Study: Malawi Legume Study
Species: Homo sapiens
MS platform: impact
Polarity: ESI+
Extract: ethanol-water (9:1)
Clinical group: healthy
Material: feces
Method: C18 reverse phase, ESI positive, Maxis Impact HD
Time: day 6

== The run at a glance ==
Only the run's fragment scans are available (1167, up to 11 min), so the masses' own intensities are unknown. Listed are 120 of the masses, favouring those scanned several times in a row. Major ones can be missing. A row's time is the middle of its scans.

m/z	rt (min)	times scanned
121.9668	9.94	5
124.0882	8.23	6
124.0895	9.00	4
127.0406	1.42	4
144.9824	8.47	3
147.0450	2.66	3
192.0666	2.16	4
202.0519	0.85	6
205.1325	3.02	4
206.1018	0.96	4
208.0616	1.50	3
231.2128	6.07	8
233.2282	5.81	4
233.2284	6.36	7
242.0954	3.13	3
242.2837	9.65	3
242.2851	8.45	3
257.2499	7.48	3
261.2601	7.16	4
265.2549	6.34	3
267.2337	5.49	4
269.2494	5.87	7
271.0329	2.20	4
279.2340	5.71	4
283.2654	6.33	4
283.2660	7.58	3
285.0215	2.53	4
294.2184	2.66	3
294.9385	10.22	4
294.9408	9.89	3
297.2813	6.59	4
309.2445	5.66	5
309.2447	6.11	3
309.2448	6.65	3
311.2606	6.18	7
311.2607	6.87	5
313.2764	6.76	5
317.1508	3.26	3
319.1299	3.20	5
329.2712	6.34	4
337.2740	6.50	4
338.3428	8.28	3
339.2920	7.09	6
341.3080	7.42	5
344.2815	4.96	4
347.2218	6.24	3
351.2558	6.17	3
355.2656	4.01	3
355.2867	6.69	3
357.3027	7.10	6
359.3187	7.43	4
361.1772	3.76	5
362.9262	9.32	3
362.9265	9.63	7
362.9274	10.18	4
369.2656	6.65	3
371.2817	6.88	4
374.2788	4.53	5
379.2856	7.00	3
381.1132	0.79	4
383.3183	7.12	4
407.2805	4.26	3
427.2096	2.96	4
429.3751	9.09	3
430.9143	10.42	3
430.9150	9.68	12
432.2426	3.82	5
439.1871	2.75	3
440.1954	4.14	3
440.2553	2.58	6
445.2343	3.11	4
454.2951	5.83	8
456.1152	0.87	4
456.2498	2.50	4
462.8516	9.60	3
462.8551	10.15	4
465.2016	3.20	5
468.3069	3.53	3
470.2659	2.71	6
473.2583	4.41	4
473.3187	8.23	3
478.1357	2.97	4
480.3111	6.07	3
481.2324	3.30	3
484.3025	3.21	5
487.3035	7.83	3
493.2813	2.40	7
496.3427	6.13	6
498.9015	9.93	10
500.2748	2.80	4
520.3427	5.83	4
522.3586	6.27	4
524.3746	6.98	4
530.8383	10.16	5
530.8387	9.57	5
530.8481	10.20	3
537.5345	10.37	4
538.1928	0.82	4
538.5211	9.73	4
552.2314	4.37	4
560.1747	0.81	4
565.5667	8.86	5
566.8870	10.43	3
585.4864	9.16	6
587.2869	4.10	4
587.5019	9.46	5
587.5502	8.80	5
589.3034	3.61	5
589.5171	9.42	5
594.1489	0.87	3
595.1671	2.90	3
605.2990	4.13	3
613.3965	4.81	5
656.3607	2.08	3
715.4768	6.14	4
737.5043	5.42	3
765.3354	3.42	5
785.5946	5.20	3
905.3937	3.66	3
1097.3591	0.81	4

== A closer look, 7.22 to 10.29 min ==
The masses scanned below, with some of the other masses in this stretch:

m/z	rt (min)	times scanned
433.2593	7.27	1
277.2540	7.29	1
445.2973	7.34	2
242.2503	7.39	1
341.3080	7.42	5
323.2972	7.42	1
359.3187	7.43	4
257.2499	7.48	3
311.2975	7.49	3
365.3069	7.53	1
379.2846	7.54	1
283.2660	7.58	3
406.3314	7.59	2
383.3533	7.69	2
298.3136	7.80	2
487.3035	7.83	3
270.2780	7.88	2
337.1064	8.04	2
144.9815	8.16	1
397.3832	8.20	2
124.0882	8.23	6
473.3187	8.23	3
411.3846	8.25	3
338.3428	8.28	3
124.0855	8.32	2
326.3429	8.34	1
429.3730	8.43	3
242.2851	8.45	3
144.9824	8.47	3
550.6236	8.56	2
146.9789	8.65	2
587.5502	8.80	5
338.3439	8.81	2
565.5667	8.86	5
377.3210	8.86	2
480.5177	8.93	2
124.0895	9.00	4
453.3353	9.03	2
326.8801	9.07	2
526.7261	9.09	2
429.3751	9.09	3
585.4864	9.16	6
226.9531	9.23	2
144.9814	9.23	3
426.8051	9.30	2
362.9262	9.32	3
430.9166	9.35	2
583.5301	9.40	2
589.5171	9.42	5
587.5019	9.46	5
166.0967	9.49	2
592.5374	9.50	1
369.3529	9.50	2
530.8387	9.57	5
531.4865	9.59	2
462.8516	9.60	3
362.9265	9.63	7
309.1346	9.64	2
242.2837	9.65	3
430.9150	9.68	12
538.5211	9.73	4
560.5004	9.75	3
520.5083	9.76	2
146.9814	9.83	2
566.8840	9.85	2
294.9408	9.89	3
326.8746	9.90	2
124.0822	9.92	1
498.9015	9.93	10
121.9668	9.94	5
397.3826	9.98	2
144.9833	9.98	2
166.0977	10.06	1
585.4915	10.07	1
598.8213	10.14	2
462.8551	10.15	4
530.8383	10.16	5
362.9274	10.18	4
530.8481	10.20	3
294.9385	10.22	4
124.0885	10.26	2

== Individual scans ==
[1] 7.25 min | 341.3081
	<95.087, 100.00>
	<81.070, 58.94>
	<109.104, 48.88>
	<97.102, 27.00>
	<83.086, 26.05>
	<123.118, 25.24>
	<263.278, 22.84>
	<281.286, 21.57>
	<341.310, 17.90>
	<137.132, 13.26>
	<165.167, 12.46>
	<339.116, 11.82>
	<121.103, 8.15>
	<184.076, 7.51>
Fragments: 97.102 C7H13+, 95.087 C7H11+, 83.086 C6H11+, 81.070 C6H9+. Ion formula C21H41O3+; adduct and structure open.

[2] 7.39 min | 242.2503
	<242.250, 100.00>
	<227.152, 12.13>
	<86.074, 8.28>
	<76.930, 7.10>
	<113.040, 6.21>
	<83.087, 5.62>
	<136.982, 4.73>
Ion formula probably C15H32NO+. This scan alone may not settle the call.

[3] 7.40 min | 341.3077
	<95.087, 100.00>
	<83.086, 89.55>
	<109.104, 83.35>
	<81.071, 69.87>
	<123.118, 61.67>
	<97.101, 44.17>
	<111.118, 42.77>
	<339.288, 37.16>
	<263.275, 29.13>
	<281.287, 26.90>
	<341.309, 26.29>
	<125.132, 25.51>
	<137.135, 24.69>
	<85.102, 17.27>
Ion formula C21H41O3+; adduct and structure open.

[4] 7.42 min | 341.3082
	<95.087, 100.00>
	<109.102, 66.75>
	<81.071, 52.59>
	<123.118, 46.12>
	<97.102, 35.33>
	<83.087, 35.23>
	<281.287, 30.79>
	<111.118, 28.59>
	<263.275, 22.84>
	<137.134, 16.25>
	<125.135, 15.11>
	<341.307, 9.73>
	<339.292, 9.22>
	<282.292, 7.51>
Fragments: 109.102 C8H13+, 95.087 C7H11+. Ion formula C21H41O3+; adduct and structure open.

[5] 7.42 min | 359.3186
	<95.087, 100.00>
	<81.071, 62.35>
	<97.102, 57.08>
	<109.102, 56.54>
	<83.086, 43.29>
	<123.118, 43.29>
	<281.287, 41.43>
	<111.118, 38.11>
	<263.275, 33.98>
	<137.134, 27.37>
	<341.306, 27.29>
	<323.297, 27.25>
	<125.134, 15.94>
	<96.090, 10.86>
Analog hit: 2,4-dihydroxyheptadecyl acetate | CCCCCCCCCCCCCC(O)CC(O)COC(C)=O | [M+H]+ | delta +28.0313 | +C2H4. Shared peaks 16, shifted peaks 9. Ion C21H43O4+, neutral C21H42O4. Most simply C2H4 more (chain two carbons longer, or two methyls), position undetermined. Treat the relationship as a lead only.

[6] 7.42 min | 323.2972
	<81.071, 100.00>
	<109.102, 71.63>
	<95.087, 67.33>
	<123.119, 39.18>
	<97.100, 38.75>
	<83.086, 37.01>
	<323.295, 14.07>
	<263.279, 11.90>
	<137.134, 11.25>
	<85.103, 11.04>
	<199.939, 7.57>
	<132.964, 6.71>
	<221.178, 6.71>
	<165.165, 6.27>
Elutes with scan 5, and the two masses fit one molecule, C21H42O4, as [M+H]+ there and [M+H-2H2O]+ here. The ion is then C21H39O2+.

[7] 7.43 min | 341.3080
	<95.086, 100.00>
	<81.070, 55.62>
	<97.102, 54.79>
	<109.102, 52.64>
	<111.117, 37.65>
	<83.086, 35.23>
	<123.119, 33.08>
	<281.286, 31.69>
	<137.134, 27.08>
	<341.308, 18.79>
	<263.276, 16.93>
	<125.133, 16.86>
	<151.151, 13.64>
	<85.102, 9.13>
Elutes with scan 5, and together they fit one molecule, C21H42O4, as [M+H]+ there and [M+H-H2O]+ here. So this ion is probably C21H41O3+.

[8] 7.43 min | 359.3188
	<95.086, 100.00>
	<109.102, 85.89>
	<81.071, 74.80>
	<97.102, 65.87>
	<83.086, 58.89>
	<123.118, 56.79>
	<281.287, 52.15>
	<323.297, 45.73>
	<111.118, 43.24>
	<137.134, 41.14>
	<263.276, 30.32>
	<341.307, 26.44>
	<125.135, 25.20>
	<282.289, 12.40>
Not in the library, but it fragments like Avocadene 1-acetate (C=CCCCCCCCCCCCC(O)CC(O)COC(C)=O) offset by +30.0470 = +C2H6. (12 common, 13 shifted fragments) Ion C21H43O4+, neutral C21H42O4. The formula is firmer than the structure.

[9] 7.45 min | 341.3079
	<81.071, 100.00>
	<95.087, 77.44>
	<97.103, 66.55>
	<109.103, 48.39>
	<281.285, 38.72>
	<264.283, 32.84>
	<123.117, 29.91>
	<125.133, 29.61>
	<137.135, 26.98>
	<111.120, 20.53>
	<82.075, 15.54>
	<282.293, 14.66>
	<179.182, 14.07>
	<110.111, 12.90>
Appears at about the same time as scan 5, and together they fit one molecule, C21H42O4, as [M+H]+ there and [M+H-H2O]+ here. So this ion is probably C21H41O3+.

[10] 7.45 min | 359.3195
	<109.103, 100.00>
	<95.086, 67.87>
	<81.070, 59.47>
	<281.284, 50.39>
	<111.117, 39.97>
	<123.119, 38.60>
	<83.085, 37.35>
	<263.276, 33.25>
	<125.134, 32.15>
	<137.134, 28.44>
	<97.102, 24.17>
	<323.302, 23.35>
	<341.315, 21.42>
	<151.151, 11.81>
Assigned ions: 109.103 C8H13+, 95.086 C7H11+, 81.070 C6H9+. Likely formula C21H42O4 ([M+H]+, ion C21H43O4+). Likely class: Fatty Acyls.
Structure candidates for C21H42O4 [M+H]+, most likely first:
  CCCCCCCCCCCCCCCC(O)CC(O)COC(C)=O (in silico), p=15%
  other, p=85%

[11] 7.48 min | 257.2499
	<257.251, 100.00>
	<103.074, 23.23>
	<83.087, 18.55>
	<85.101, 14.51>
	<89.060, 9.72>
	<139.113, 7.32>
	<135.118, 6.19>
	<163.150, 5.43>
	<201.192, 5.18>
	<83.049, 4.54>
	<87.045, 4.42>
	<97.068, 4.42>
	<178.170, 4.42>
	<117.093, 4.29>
Ion formula C16H33O2+; adduct and structure open.

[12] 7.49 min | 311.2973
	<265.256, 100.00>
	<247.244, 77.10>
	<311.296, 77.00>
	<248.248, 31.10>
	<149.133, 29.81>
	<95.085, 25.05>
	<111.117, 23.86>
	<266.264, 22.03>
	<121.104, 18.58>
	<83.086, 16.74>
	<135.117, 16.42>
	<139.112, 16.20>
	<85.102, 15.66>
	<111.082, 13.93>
Mass differences fit C2H6O to 265.256. Tentatively the lipid FA 18:1 ethyl ester (C20H38O2, [M+H]+).

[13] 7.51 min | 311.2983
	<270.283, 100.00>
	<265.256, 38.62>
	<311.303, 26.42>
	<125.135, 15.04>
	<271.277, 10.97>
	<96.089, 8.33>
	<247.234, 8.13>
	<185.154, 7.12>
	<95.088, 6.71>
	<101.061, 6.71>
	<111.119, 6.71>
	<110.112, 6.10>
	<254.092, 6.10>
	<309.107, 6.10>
Mass differences fit C2H6O to 265.256. Ion formula C20H39O2+; adduct and structure open. This scan alone may not settle the call. Some main peaks are unassigned, so the spectrum may be mixed.

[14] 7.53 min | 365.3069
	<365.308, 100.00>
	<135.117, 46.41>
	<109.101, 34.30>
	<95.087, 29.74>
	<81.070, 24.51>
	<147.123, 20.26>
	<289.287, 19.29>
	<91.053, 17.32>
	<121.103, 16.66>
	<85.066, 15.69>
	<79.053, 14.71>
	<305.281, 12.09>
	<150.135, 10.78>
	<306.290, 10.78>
Peaks explained: 135.117 C10H15+, 109.101 C8H13+. Ion formula C23H41O3+; adduct and structure open.

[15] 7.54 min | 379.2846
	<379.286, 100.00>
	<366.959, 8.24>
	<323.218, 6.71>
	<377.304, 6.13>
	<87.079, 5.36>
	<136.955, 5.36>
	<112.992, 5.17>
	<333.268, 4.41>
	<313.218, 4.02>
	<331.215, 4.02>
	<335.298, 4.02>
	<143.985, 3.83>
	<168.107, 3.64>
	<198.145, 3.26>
Ion formula probably C21H40NaO4+. This scan alone may not settle the call.

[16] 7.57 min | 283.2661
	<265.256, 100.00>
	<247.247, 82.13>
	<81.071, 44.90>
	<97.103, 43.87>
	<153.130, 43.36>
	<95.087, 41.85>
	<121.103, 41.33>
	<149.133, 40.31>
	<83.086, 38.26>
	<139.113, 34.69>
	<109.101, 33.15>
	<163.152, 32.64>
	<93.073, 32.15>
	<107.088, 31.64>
Mass differences fit H2O to 265.256. Fragments with one fitting formula: 139.113 C9H15O+, 97.103 C7H13+, 95.087 C7H11+, 83.086 C6H11+, 81.071 C6H9+. No formula scored well. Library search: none.

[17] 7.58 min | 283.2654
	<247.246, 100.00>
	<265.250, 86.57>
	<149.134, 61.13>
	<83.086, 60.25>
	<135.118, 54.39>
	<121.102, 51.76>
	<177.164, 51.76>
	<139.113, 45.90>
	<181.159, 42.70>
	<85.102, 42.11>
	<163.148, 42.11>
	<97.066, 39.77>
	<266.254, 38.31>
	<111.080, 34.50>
Ion formula C18H35O2+; adduct and structure open.

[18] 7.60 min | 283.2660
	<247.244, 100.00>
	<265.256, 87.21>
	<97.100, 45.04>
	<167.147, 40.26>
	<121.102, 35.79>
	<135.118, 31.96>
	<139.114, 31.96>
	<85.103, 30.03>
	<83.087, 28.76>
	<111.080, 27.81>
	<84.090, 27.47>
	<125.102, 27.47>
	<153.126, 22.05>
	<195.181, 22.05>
Mass differences fit H2O to 265.256, 2 H2O to 247.244. Peaks explained: 265.256 C18H33O+, 247.244 C18H31+. Ion formula C18H35O2+; adduct and structure open.

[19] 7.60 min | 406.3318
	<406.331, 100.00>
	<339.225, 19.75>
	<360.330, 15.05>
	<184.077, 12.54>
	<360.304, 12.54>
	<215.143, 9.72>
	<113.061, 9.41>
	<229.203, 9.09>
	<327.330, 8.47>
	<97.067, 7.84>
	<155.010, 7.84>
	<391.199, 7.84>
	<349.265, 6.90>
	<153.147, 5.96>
Ion formula C25H44NO3+; adduct and structure open. This scan alone may not settle the call.

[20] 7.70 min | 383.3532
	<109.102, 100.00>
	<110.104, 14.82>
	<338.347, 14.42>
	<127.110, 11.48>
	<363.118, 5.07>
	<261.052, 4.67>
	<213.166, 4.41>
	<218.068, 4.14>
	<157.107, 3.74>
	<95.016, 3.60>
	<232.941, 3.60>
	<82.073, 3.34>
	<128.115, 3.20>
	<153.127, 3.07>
Ion formula C24H47O3+; adduct and structure open. This scan alone may not settle the call.

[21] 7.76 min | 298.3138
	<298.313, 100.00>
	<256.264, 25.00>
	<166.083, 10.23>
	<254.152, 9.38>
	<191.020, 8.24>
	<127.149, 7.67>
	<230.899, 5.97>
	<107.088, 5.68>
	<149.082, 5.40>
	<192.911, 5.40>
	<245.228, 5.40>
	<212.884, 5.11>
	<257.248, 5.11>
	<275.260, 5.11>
Ion formula probably C19H40NO+. This scan alone may not settle the call.

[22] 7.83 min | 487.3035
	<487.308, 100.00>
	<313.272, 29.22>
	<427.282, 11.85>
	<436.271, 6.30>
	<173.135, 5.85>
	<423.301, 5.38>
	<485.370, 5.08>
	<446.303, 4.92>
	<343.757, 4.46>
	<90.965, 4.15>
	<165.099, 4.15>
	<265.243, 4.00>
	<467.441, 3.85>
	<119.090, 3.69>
Mass differences fit C2H4O2 to 427.282. Fragments with one fitting formula: 173.135 C13H17+. No formula scored well. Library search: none.

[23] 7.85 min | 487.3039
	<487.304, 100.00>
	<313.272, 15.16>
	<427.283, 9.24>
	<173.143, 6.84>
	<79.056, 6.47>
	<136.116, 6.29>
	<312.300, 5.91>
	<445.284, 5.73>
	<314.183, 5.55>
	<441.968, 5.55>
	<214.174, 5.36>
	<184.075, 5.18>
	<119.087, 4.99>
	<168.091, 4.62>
Mass differences fit C2H4O2 to 427.283. Fragments with one fitting formula: 119.087 C9H11+. No formula scored well. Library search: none.

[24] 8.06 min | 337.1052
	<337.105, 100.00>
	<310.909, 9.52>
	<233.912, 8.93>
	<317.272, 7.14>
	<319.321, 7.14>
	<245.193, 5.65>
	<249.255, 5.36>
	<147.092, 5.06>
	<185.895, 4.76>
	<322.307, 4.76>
Ion formula probably C18H18NaO5+. This scan alone may not settle the call.

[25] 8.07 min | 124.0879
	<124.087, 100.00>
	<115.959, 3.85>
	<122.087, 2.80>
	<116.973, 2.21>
Ion formula probably C6H10N3+.

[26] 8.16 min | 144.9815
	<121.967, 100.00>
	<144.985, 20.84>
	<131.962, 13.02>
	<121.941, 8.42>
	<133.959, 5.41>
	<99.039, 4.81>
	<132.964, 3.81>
Ion formula probably C2H7ClO3P+. This scan alone may not settle the call. Some main peaks are unassigned, so the spectrum may be mixed.

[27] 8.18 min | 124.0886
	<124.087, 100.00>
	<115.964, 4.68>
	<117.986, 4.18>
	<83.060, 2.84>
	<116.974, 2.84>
Ion formula probably C6H10N3+. This scan alone may not settle the call.

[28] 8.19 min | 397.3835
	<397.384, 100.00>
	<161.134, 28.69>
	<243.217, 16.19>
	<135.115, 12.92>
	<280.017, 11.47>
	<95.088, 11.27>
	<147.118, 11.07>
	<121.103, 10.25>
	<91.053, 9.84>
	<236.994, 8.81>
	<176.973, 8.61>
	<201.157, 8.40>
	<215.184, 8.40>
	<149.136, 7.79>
Ion formula probably C29H49+.

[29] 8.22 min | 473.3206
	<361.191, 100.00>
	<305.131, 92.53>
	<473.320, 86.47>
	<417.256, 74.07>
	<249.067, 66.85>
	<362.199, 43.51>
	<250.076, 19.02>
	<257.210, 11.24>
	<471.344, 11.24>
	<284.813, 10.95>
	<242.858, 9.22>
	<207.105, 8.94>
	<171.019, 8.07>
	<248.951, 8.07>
Ion formula probably C29H46O3P+. This scan alone may not settle the call.

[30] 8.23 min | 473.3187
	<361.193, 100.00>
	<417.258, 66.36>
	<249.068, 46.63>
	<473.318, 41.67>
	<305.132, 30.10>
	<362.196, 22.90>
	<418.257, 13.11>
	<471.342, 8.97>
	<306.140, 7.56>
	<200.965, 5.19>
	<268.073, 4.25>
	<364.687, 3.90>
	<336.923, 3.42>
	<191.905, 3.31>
Likely formula C29H45O3P ([M+H]+, ion C29H46O3P+). Likely class: Benzene and substituted derivatives.
Structure candidates for C29H45O3P [M+H]+, most likely first:
  CC(C)(C)c1ccc(OP(C)(=O)Oc2ccc(C(C)(C)C)cc2C(C)(C)C)c(C(C)(C)C)c1, p=25%
  bis(2,4-ditert-butylphenyl) methyl phosphite, COP(Oc1ccc(C(C)(C)C)cc1C(C)(C)C)Oc1ccc(C(C)(C)C)cc1C(C)(C)C, p=14%
  Cc1cc(C(C)(C)C)c(OP(O)Oc2ccc(C(C)(C)C)cc2C(C)(C)C)c(C(C)(C)C)c1, p=11%
  other, p=50%

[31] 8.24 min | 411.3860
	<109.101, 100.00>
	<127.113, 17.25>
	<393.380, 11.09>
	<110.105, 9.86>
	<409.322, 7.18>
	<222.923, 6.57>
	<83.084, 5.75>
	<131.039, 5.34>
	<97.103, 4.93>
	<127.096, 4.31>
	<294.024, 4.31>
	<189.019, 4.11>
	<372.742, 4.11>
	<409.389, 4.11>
Ion formula C26H51O3+; adduct and structure open. This scan alone may not settle the call.

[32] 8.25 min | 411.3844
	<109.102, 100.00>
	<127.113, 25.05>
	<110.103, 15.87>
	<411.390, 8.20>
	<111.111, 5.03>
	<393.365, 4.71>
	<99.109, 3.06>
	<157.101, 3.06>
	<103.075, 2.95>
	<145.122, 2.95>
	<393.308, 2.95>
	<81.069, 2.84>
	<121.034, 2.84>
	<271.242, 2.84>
Likely formula C26H50O3 ([M+H]+, ion C26H51O3+). This scan alone may not settle the call.

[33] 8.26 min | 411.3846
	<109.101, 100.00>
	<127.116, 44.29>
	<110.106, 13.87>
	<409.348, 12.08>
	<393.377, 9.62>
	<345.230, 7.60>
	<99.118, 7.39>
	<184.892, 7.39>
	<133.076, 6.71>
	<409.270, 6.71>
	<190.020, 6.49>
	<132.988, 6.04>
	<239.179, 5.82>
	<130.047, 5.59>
Ion formula C26H51O3+; adduct and structure open.

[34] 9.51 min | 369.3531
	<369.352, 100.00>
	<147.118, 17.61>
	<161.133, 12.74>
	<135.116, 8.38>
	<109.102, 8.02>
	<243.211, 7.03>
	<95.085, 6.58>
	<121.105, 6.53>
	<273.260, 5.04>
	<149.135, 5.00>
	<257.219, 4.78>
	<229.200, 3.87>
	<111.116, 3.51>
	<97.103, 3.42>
Ion formula C27H45+; adduct and structure open. Likely class: Steroids and steroid derivatives.
Structure candidates, most likely first:
  Cholesterol, CC(C)CCCC(C)C1CCC2C3CC=C4CC(O)CCC4(C)C3CCC12C as [M+H-H2O]+, p=10%
  CC(C)CCCC(C)C1CCC2C3CC(O)C4=CCCCC4(C)C3CCC12C as [M+H-H2O]+, p=5%
  CC(C)C(C)CCCC1CCC2C3CC=C4CC(O)CCC4(C)C3CCC12C as [M+H-H2O]+, p=5%
  Allocholesterol, CC(C)CCCC(C)C1CCC2C3CCC4=CC(O)CCC4(C)C3CCC12C as [M+H-H2O]+, p=4%
  CC(C)=CCCC(C)C1CCC2C3CC=C4CCCCC4(C)C3CCC12C as [M+H]+, p=4%
  other, p=72%

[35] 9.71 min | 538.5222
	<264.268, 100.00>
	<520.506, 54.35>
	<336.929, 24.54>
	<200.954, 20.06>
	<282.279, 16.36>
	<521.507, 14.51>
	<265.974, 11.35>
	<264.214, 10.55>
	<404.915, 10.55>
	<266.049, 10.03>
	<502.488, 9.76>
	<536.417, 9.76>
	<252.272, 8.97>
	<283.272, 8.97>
The fragments point to ceramide: Cer 18:1;O2/16:0, C34H67NO3, [M+H]+.

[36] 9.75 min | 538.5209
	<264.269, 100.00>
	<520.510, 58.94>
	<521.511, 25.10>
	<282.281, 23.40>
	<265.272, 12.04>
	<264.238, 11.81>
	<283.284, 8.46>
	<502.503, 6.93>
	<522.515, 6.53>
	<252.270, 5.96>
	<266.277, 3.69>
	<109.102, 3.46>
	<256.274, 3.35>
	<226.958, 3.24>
Cer 18:1;O2/16:0, C34H67NO3, [M+H]+; ceramide by its class-specific fragments.

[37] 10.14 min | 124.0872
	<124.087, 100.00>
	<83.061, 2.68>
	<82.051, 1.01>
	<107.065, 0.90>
Ion formula C6H10N3+; adduct and structure open.

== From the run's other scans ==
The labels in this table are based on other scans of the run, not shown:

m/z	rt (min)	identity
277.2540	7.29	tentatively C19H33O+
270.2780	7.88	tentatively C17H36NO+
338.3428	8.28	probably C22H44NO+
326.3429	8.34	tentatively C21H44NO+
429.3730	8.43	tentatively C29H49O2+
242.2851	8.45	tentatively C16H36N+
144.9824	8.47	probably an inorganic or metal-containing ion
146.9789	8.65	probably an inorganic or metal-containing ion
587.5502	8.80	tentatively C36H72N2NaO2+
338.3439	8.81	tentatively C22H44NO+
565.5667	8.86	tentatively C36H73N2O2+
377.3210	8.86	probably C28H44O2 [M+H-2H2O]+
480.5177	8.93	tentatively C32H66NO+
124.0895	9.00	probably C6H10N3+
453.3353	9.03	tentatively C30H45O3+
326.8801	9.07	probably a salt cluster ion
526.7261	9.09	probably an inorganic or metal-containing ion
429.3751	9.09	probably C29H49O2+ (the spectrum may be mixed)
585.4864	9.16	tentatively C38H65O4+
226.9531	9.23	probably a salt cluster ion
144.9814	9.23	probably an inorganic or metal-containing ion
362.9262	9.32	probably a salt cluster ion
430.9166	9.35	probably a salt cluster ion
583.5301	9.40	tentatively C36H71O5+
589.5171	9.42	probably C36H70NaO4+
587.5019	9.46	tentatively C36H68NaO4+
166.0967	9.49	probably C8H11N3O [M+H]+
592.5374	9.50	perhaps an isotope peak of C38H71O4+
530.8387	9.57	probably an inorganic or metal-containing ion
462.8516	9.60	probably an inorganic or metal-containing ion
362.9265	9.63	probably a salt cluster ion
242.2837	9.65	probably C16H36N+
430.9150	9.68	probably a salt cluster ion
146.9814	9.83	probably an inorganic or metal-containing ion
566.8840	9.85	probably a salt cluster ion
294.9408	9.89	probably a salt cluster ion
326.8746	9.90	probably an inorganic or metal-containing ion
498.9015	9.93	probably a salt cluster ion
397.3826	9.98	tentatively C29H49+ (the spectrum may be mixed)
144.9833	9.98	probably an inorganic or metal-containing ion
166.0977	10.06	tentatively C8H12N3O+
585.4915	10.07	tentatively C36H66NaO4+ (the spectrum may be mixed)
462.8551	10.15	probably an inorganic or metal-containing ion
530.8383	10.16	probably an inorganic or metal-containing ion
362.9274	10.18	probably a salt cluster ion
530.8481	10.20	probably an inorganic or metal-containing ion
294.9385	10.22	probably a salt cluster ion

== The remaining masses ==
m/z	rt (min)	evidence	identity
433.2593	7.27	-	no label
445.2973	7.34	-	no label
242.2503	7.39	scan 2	tentatively C15H32NO+
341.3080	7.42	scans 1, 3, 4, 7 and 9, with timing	probably [M+H-H2O]+ of the molecule that gives 359.3187 (C21H42O4)
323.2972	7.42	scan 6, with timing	probably [M+H-2H2O]+ of the molecule that gives 359.3187 (C21H42O4)
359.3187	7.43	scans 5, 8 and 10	probably C21H42O4 [M+H]+
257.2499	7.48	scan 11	probably C16H33O2+
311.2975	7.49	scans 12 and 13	tentatively FA 18:1 ethyl ester, C20H38O2 [M+H]+
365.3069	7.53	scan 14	probably C23H41O3+
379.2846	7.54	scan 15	tentatively C21H40NaO4+
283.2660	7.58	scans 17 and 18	C18H35O2+
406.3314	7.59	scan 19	probably C25H44NO3+
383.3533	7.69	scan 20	probably C24H47O3+
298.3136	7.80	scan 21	tentatively C19H40NO+
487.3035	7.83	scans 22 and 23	no label
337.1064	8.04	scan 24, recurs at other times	tentatively C18H18NaO5+ (perhaps background, or a peak's tail)
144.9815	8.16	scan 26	tentatively C2H7ClO3P+ (the spectrum may be mixed)
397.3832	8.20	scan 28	tentatively C29H49+
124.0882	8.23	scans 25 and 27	tentatively C6H10N3+
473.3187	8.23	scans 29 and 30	probably C29H45O3P [M+H]+
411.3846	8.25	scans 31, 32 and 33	probably C26H50O3 [M+H]+
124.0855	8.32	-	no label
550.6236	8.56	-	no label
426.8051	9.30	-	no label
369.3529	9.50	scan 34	C27H45+
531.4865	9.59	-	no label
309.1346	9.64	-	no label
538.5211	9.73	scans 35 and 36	Cer 18:1;O2/16:0, C34H67NO3 [M+H]+
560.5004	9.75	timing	probably [M+Na]+ of the molecule that gives 538.5211 (Cer 18:1;O2/16:0)
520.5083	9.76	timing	probably [M+H-H2O]+ of the molecule that gives 538.5211 (Cer 18:1;O2/16:0)
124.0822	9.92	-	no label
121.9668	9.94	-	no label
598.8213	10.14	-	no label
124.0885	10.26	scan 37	C6H10N3+

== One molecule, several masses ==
- At 7.43 min, 3 masses probably come from one molecule, C21H42O4: 359.3187 [M+H]+, 341.3080 [M+H-H2O]+ and 323.2972 [M+H-2H2O]+.
- At 9.73 min, 3 masses probably come from one molecule, Cer 18:1;O2/16:0 (C34H67NO3): 538.5211 [M+H]+, 560.5004 [M+Na]+ and 520.5083 [M+H-H2O]+.